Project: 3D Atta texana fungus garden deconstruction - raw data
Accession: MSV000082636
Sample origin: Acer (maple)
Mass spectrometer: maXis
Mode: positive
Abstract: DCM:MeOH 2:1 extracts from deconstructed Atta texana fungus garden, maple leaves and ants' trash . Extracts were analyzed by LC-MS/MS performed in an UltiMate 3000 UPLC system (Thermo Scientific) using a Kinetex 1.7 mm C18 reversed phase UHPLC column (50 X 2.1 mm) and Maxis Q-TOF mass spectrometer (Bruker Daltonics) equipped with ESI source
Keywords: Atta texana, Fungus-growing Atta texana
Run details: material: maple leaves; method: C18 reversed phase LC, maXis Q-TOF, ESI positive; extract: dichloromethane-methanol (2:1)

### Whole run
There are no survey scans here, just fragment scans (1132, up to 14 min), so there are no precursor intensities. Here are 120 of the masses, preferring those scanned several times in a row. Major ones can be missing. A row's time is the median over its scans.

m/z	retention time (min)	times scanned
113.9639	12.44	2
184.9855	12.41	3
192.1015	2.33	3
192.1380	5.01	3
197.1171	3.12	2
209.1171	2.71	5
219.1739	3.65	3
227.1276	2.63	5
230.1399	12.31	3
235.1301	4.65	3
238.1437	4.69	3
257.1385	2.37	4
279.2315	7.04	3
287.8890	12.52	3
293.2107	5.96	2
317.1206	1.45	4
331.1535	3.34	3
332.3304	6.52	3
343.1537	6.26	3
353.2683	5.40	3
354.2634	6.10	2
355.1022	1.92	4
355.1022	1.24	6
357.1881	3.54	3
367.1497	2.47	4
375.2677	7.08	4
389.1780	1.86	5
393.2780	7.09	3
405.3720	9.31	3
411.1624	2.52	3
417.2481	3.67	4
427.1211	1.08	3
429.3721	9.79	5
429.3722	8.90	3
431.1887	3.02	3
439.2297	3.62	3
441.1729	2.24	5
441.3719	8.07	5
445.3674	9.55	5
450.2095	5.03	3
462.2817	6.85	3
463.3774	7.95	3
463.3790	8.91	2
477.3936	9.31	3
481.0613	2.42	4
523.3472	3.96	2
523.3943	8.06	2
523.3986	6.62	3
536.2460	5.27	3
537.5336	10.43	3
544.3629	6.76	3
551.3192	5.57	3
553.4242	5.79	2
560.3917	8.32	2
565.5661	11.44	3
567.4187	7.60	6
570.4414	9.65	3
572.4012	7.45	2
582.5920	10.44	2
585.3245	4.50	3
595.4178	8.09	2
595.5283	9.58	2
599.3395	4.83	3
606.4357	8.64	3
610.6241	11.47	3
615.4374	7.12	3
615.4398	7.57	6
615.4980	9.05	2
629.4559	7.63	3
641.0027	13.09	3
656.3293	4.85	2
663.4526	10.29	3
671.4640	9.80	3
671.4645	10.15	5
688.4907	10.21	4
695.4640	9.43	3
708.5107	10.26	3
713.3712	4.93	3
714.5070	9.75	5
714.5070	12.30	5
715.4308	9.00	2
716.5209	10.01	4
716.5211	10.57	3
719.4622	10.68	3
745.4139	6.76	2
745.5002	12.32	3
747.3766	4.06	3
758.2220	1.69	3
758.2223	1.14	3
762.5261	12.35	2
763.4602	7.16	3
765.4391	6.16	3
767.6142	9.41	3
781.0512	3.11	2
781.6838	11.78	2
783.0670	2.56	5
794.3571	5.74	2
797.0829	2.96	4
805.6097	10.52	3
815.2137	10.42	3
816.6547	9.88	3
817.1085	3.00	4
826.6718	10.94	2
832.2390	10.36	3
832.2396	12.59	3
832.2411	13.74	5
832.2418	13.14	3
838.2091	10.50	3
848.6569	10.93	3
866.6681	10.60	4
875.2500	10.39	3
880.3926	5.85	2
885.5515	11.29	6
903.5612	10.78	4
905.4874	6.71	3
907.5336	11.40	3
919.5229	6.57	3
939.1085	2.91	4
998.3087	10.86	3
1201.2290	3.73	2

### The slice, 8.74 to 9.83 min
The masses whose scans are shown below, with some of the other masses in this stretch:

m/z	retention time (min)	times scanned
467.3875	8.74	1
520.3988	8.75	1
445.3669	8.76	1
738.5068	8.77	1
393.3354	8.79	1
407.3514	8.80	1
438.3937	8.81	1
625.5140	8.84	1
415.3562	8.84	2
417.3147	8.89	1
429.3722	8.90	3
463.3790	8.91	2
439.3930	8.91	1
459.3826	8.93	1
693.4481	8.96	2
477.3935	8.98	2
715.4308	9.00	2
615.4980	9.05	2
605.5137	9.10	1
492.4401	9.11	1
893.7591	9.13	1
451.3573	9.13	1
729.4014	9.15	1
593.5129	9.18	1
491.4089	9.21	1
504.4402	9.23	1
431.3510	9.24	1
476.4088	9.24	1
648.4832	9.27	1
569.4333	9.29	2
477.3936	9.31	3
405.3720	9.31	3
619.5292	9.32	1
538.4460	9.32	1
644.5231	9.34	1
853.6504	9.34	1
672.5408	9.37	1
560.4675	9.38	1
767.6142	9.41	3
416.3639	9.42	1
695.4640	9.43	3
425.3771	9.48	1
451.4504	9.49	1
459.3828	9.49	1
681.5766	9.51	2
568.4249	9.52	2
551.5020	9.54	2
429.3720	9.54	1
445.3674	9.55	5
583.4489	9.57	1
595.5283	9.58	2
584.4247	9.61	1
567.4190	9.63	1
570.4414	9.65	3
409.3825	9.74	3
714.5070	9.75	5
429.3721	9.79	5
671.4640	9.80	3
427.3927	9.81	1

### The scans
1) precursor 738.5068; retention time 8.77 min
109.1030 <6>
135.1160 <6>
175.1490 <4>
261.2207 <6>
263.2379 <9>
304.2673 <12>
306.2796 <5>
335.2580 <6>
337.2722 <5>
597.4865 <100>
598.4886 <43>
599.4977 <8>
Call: PE 36:5, C41H72NO8P, [M+H]+; phosphatidylethanolamine by its class-specific fragments. Only the total of carbons and double bonds is known.
Peak assignments: 597.4865: C39H65O4+ | 337.2722: C21H37O3+ | 335.2580: C21H35O3+ | 306.2796: C20H36NO+ | 263.2379: C18H31O+ | 261.2207: C18H29O+ | 175.1490: C13H19+ | 135.1160: C10H15+

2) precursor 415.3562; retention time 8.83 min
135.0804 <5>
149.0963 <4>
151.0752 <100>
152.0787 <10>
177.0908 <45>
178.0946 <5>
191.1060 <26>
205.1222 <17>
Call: Ion formula probably C28H47O2+. Class: Prenol lipids.
Ranked candidates for C28H46O2 [M+H]+: CC(C)=CCCC(C)CCCC(C)CCCC1(C)CCc2cc(O)c(C)c(C)c2O1: 0.28 | CC(C)=CCCC(C)CCCC(C)CCCC1(C)CCc2c(C)c(O)cc(C)c2O1: 0.13 | other: 0.59
Peak assignments: 205.1222: C13H17O2+ | 191.1060: C12H15O2+ | 177.0908: C11H13O2+ | 151.0752: C9H11O2+ | 149.0963: C10H13O+ | 135.0804: C9H11O+

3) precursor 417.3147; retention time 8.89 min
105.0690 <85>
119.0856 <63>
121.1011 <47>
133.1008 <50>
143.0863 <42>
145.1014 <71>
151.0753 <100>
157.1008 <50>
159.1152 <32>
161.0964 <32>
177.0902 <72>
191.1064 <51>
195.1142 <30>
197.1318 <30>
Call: Low-mass fragments fit 157.1008 C12H13+, 145.1014 C11H13+, 133.1008 C10H13+, 121.1011 C9H13+, 119.0856 C9H11+. Formula: undetermined. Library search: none.

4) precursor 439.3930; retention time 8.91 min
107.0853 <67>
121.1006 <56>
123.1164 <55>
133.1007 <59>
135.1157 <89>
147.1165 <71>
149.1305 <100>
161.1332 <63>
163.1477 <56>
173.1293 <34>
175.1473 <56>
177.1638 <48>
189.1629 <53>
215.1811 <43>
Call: Composition C31H51O+; not identified further. Class: Prenol lipids.
Peak assignments: 189.1629: C14H21+ | 177.1638: C13H21+ | 175.1473: C13H19+ | 163.1477: C12H19+ | 161.1332: C12H17+ | 147.1165: C11H15+ | 133.1007: C10H13+ | 123.1164: C9H15+ | 121.1006: C9H13+ | 107.0853: C8H11+

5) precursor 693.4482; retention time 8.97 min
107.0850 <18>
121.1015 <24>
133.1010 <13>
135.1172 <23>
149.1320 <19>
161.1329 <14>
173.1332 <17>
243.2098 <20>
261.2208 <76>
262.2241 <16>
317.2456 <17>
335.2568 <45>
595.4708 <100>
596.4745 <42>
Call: Likely the lipid PA 36:6 (C39H65O8P, [M+H]+).
Peak assignments: 595.4708: C39H63O4+ (H3PO4 lost) | 335.2568: C21H35O3+ | 261.2208: C18H29O+ | 243.2098: C18H27+ | 173.1332: C13H17+ | 161.1329: C12H17+ | 149.1320: C11H17+ | 135.1172: C10H15+ | 133.1010: C10H13+ | 121.1015: C9H13+ | 107.0850: C8H11+

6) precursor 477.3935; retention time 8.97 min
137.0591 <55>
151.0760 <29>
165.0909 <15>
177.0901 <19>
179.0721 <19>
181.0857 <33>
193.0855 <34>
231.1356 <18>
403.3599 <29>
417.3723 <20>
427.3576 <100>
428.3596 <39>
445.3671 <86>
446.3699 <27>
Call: C30H53O4+; most likely C30H52O4 as [M+H]+. No structure assigned.
Peak assignments: 445.3671: C29H49O3+ (CH4O lost) | 427.3576: C29H47O2+ | 417.3723: C28H49O2+ (C2H4O2 lost) | 193.0855: C11H13O3+ | 181.0857: C10H13O3+ | 177.0901: C11H13O2+ | 165.0909: C10H13O2+ | 151.0760: C9H11O2+ | 137.0591: C8H9O2+

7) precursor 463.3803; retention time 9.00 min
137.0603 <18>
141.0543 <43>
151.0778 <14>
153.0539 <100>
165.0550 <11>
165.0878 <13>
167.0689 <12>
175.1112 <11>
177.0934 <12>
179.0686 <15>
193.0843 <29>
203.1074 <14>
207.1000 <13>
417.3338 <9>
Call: Ion formula probably C29H51O4+. This scan alone may not settle the call.
Ranked candidates for C29H50O4 [M+H]+: Alpha-Tocospiro A, CC(=O)C1(O)C(C)=C(C)C(=O)C12CCC(C)(CCCC(C)CCCC(C)CCCC(C)C)O2: 0.14 | CC1=C(C)C2(OO)OC(C)(CCCC(C)CCCC(C)CCCC(C)C)CCC2=C(C)C1=O: 0.06 | CC(=O)C12OC(C)(CCCC(C)CCCC(C)CCCC(C)C)CCC1(O)C(=O)C(C)=C2C: 0.05 | other: 0.75
Peak assignments: 203.1074: C13H15O2+ | 175.1112: C12H15O+ | 165.0550: C9H9O3+ | 153.0539: C8H9O3+ | 141.0543: C7H9O3+ | 137.0603: C8H9O2+

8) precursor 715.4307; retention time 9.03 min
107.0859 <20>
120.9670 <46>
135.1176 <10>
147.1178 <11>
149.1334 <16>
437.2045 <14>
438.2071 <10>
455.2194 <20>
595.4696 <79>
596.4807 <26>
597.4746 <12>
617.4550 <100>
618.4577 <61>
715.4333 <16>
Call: C39H65NaO8P+; most likely C39H65O8P as [M+Na]+. No structure assigned. Class: Glycerophospholipids.
Peak assignments: 715.4333: precursor | 617.4550: C39H62NaO4+ (H3PO4 lost) | 595.4696: C37H64NaO4+ | 455.2194: C23H36O7P+ | 437.2045: C21H35NaO6P+ | 135.1176: C10H15+ | 107.0859: C8H11+

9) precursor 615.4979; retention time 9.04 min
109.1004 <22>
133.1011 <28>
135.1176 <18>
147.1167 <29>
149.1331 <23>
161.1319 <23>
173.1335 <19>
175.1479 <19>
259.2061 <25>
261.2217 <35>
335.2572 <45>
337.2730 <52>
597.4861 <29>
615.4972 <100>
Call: Ion formula probably C39H67O5+.
Peak assignments: 615.4972: precursor | 597.4861: C39H65O4+ (H2O lost) | 337.2730: C21H37O3+ | 335.2572: C21H35O3+ | 261.2217: C18H29O+ | 259.2061: C18H27O+ | 175.1479: C13H19+ | 161.1319: C12H17+ | 149.1331: C11H17+ | 147.1167: C11H15+ | 135.1176: C10H15+ | 133.1011: C10H13+ | 109.1004: C8H13+

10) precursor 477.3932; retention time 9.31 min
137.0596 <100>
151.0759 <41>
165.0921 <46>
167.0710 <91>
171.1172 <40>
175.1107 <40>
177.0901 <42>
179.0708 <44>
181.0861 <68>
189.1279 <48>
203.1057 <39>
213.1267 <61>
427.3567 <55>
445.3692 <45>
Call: C30H53O4+; most likely C30H52O4 as [M+H]+. No structure assigned.
Peak assignments: 445.3692: C29H49O3+ (CH4O lost) | 427.3567: C29H47O2+ | 213.1267: C15H17O+ | 203.1057: C13H15O2+ | 189.1279: C13H17O+ | 181.0861: C10H13O3+ | 179.0708: C10H11O3+ | 177.0901: C11H13O2+ | 175.1107: C12H15O+ | 171.1172: C13H15+ | 167.0710: C9H11O3+ | 151.0759: C9H11O2+ | 137.0596: C8H9O2+

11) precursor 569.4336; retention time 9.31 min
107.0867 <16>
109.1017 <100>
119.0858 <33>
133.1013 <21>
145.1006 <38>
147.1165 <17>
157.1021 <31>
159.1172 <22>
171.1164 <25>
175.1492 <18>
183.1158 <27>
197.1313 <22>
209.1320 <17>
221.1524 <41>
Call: Composition C40H57O2+; not identified further. Class: Prenol lipids.
Peak assignments: 221.1524: C14H21O2+ | 209.1320: C16H17+ | 183.1158: C14H15+ | 171.1164: C13H15+ | 159.1172: C12H15+ | 147.1165: C11H15+ | 145.1006: C11H13+ | 133.1013: C10H13+ | 119.0858: C9H11+ | 109.1017: C8H13+

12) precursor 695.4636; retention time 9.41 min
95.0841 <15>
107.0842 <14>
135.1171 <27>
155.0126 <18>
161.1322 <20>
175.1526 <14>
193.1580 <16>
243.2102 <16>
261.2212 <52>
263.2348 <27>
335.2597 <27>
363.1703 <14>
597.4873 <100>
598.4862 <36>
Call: C39H68O8P+; most likely C39H67O8P as [M+H]+. No structure assigned. Class: Glycerophospholipids.
Peak assignments: 597.4873: C39H65O4+ (H3PO4 lost) | 363.1703: C20H28O4P+ | 335.2597: C21H35O3+ | 261.2212: C18H29O+ | 243.2102: C18H27+ | 193.1580: C13H21O+ | 161.1322: C12H17+ | 135.1171: C10H15+

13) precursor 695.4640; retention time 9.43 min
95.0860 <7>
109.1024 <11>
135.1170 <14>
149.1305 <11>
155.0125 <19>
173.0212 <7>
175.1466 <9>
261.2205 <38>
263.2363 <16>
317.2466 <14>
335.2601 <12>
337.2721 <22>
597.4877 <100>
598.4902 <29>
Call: C39H68O8P+; most likely C39H67O8P as [M+H]+. No structure assigned. Class: Glycerophospholipids.
Peak assignments: 597.4877: C39H65O4+ (H3PO4 lost) | 337.2721: C21H37O3+ | 317.2466: C21H33O2+ | 263.2363: C18H31O+ | 261.2205: C18H29O+ | 173.0212: C3H10O6P+ | 135.1170: C10H15+ | 95.0860: C7H11+

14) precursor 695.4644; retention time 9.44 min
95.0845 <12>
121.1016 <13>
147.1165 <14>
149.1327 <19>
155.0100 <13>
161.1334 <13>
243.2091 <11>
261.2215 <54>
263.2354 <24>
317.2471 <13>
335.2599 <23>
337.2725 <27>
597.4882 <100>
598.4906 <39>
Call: C39H68O8P+; most likely C39H67O8P as [M+H]+. No structure assigned. Class: Glycerophospholipids.
Peak assignments: 597.4882: C39H65O4+ (H3PO4 lost) | 337.2725: C21H37O3+ | 317.2471: C21H33O2+ | 261.2215: C18H29O+ | 161.1334: C12H17+ | 155.0100: C3H8O5P+ | 149.1327: C11H17+ | 147.1165: C11H15+ | 121.1016: C9H13+

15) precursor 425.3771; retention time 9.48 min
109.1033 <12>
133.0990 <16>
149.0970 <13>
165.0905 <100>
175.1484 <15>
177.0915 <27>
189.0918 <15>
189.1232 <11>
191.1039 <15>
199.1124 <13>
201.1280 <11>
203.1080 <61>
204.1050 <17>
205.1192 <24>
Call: Ion formula probably C30H49O+. Much of the strong signal is not assigned to this ion.

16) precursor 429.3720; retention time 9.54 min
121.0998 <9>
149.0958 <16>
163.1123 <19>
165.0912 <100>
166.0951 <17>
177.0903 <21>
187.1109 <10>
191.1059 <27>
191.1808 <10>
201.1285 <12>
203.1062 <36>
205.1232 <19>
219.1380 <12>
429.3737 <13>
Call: Composition C29H49O2+; not identified further.
Peak assignments: 429.3737: precursor | 219.1380: C14H19O2+ | 205.1232: C13H17O2+ | 203.1062: C13H15O2+ | 191.1059: C12H15O2+ | 187.1109: C13H15O+ | 177.0903: C11H13O2+ | 165.0912: C10H13O2+ | 163.1123: C11H15O+ | 149.0958: C10H13O+

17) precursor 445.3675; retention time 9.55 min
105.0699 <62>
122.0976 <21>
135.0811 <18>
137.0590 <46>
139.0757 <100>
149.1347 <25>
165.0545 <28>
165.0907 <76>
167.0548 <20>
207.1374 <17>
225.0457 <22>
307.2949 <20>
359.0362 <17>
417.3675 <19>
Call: Ion formula probably C29H49O3+.
Peak assignments: 207.1374: C13H19O2+ | 165.0907: C10H13O2+ | 165.0545: C9H9O3+ | 139.0757: C8H11O2+ | 137.0590: C8H9O2+ | 135.0811: C9H11O+ | 105.0699: C8H9+

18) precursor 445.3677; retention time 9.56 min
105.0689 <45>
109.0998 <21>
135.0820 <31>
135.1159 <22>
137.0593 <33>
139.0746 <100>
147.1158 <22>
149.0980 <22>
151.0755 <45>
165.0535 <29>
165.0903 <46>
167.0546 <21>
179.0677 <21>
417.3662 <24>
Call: Ion formula probably C29H49O3+.

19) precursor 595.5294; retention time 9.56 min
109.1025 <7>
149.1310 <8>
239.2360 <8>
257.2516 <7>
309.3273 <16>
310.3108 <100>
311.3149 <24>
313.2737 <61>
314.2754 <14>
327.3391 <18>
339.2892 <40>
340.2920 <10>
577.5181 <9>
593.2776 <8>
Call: Composition C37H71O5+; not identified further. Much of the strong signal is not assigned to this ion.

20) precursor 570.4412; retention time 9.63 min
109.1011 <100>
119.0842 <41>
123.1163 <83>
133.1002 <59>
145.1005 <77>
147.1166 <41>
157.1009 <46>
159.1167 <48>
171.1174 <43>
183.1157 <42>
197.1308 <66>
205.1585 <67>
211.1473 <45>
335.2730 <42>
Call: Ion formula probably C38H56N3O+.
Peak assignments: 335.2730: C25H35+ | 211.1473: C16H19+ | 205.1585: C14H21O+ | 171.1174: C13H15+ | 159.1167: C12H15+ | 157.1009: C12H13+ | 147.1166: C11H15+ | 145.1005: C11H13+ | 133.1002: C10H13+ | 123.1163: C9H15+ | 109.1011: C8H13+

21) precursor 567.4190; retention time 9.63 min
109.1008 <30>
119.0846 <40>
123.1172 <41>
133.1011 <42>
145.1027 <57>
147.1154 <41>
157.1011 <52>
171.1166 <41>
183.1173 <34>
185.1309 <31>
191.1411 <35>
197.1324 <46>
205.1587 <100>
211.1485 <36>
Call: C40H55O2+; most likely C40H54O2 as [M+H]+. No structure assigned. Class: Prenol lipids.
Peak assignments: 211.1485: C16H19+ | 205.1587: C14H21O+ | 197.1324: C15H17+ | 183.1173: C14H15+ | 171.1166: C13H15+ | 157.1011: C12H13+ | 133.1011: C10H13+ | 123.1172: C9H15+ | 119.0846: C9H11+ | 109.1008: C8H13+

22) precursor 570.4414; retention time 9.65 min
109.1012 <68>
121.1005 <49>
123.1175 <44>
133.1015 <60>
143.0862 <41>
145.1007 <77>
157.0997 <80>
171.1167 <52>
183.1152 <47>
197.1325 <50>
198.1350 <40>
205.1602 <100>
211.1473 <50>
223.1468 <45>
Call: Ion formula probably C38H56N3O+.

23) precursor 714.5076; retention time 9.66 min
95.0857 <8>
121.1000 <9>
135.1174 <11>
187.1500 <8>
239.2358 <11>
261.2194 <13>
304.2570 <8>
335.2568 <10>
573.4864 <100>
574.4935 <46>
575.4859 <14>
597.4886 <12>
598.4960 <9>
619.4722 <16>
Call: Level 3: PE 34:3 | C39H72NO8P | [M+H]+.
Peak assignments: 598.4960: C35H69NO4P+ | 574.4935: C33H69NO4P+ | 573.4864: C37H65O4+ | 335.2568: C21H35O3+ | 239.2358: C16H31O+ | 135.1174: C10H15+ | 95.0857: C7H11+

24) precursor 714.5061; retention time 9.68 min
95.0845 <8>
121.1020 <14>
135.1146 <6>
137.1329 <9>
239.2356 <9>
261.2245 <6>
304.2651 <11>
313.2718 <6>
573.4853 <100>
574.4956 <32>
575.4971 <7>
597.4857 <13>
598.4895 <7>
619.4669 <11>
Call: [M+H]+ of PE 34:3, C39H72NO8P (rule-based lipid annotation).
Peak assignments: 619.4669: C34H68O7P+ (C5H5NO lost) | 574.4956: C33H69NO4P+ | 573.4853: C37H65O4+ | 239.2356: C16H31O+ | 137.1329: C10H17+ | 121.1020: C9H13+

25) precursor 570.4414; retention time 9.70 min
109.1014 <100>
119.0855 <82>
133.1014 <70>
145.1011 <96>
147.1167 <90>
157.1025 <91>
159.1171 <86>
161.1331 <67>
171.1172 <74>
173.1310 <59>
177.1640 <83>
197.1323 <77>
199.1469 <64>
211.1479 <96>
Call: Low-mass fragments fit 171.1172 C13H15+, 161.1331 C12H17+, 159.1171 C12H15+, 147.1167 C11H15+, 145.1011 C11H13+, 133.1014 C10H13+, 119.0855 C9H11+, 109.1014 C8H13+. Formula: undetermined. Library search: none.

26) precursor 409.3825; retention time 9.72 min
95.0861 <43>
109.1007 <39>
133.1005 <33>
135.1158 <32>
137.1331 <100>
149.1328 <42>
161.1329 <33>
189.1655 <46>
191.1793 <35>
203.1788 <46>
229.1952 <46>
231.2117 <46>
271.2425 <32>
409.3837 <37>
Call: Composition C30H49+; not identified further.
Peak assignments: 409.3837: precursor | 271.2425: C20H31+ | 231.2117: C17H27+ | 229.1952: C17H25+ | 203.1788: C15H23+ | 191.1793: C14H23+ | 161.1329: C12H17+ | 149.1328: C11H17+ | 137.1331: C10H17+ | 133.1005: C10H13+ | 109.1007: C8H13+ | 95.0861: C7H11+

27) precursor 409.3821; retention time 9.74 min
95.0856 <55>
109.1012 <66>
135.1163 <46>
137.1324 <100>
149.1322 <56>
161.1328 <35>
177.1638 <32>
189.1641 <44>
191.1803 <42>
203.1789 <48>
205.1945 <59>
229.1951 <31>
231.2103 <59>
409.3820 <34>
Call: Composition C30H49+; not identified further.
Peak assignments: 409.3820: precursor | 231.2103: C17H27+ | 229.1951: C17H25+ | 205.1945: C15H25+ | 203.1789: C15H23+ | 191.1803: C14H23+ | 189.1641: C14H21+ | 177.1638: C13H21+ | 161.1328: C12H17+ | 149.1322: C11H17+ | 137.1324: C10H17+ | 135.1163: C10H15+ | 109.1012: C8H13+ | 95.0856: C7H11+

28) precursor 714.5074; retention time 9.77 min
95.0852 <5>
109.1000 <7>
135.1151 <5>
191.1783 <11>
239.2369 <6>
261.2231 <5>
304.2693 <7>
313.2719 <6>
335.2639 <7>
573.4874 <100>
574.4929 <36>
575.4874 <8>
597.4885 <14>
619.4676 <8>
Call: [M+H]+ of PE 34:3, C39H72NO8P (rule-based lipid annotation). Sum composition; the individual chains are not resolved.
Peak assignments: 619.4676: C34H68O7P+ (C5H5NO lost) | 573.4874: C37H65O4+ | 313.2719: C19H37O3+ | 239.2369: C16H31O+ | 191.1783: C14H23+ | 95.0852: C7H11+

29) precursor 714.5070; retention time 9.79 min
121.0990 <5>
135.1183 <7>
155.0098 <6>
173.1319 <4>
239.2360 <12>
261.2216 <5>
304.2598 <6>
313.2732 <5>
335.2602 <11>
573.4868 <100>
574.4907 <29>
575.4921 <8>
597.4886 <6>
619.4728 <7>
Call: Fragments are those of a phosphatidylethanolamine. Mass fits PE 34:3, C39H72NO8P, as [M+H]+.
Peak assignments: 573.4868: C37H65O4+ | 335.2602: C24H33N+• | 313.2732: C19H37O3+ | 261.2216: C18H29O+ | 239.2360: C16H31O+ | 173.1319: C13H17+ | 155.0098: C3H8O5P+

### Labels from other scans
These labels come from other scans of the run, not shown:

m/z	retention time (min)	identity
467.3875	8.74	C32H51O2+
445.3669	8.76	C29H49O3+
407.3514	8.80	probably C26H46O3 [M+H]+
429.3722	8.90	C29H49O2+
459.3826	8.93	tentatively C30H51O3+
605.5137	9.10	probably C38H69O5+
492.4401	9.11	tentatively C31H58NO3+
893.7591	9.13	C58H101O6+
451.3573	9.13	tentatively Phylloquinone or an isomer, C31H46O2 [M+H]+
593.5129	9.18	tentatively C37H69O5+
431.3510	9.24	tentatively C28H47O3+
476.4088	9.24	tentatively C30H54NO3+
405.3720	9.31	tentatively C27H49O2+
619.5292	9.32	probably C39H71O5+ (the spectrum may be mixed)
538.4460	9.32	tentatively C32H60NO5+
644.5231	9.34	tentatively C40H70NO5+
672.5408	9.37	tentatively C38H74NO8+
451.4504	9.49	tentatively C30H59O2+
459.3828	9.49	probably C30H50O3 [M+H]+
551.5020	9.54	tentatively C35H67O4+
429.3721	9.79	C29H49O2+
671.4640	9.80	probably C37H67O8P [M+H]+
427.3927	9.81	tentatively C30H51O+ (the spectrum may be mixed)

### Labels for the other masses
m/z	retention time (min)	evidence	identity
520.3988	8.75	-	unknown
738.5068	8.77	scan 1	PE 36:5, C41H72NO8P [M+H]+
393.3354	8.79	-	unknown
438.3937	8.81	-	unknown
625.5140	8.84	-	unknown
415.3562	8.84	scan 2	tentatively C28H47O2+
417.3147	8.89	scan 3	unknown
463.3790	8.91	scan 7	tentatively C29H51O4+
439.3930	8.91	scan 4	C31H51O+
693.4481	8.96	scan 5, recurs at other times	likely PA 36:6, C39H65O8P [M+H]+ (perhaps background, or a peak's tail)
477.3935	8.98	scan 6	probably C30H52O4 [M+H]+
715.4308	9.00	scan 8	probably C39H65O8P [M+Na]+
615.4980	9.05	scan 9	tentatively C39H67O5+
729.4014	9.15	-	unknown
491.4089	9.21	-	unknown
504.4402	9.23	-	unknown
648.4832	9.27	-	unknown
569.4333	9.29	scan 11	C40H57O2+
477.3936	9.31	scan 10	probably C30H52O4 [M+H]+
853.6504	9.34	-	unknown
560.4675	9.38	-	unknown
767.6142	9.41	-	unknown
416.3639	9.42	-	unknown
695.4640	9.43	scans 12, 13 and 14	probably C39H67O8P [M+H]+
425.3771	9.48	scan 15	tentatively C30H49O+ (the spectrum may be mixed)
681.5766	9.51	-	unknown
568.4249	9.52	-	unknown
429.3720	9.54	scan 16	C29H49O2+
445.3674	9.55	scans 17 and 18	tentatively C29H49O3+
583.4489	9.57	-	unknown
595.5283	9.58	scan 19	probably C37H71O5+ (the spectrum may be mixed)
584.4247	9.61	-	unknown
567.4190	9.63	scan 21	probably C40H54O2 [M+H]+
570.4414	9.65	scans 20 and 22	tentatively C38H56N3O+
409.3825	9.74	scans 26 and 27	C30H49+
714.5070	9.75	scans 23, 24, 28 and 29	PE 34:3, C39H72NO8P [M+H]+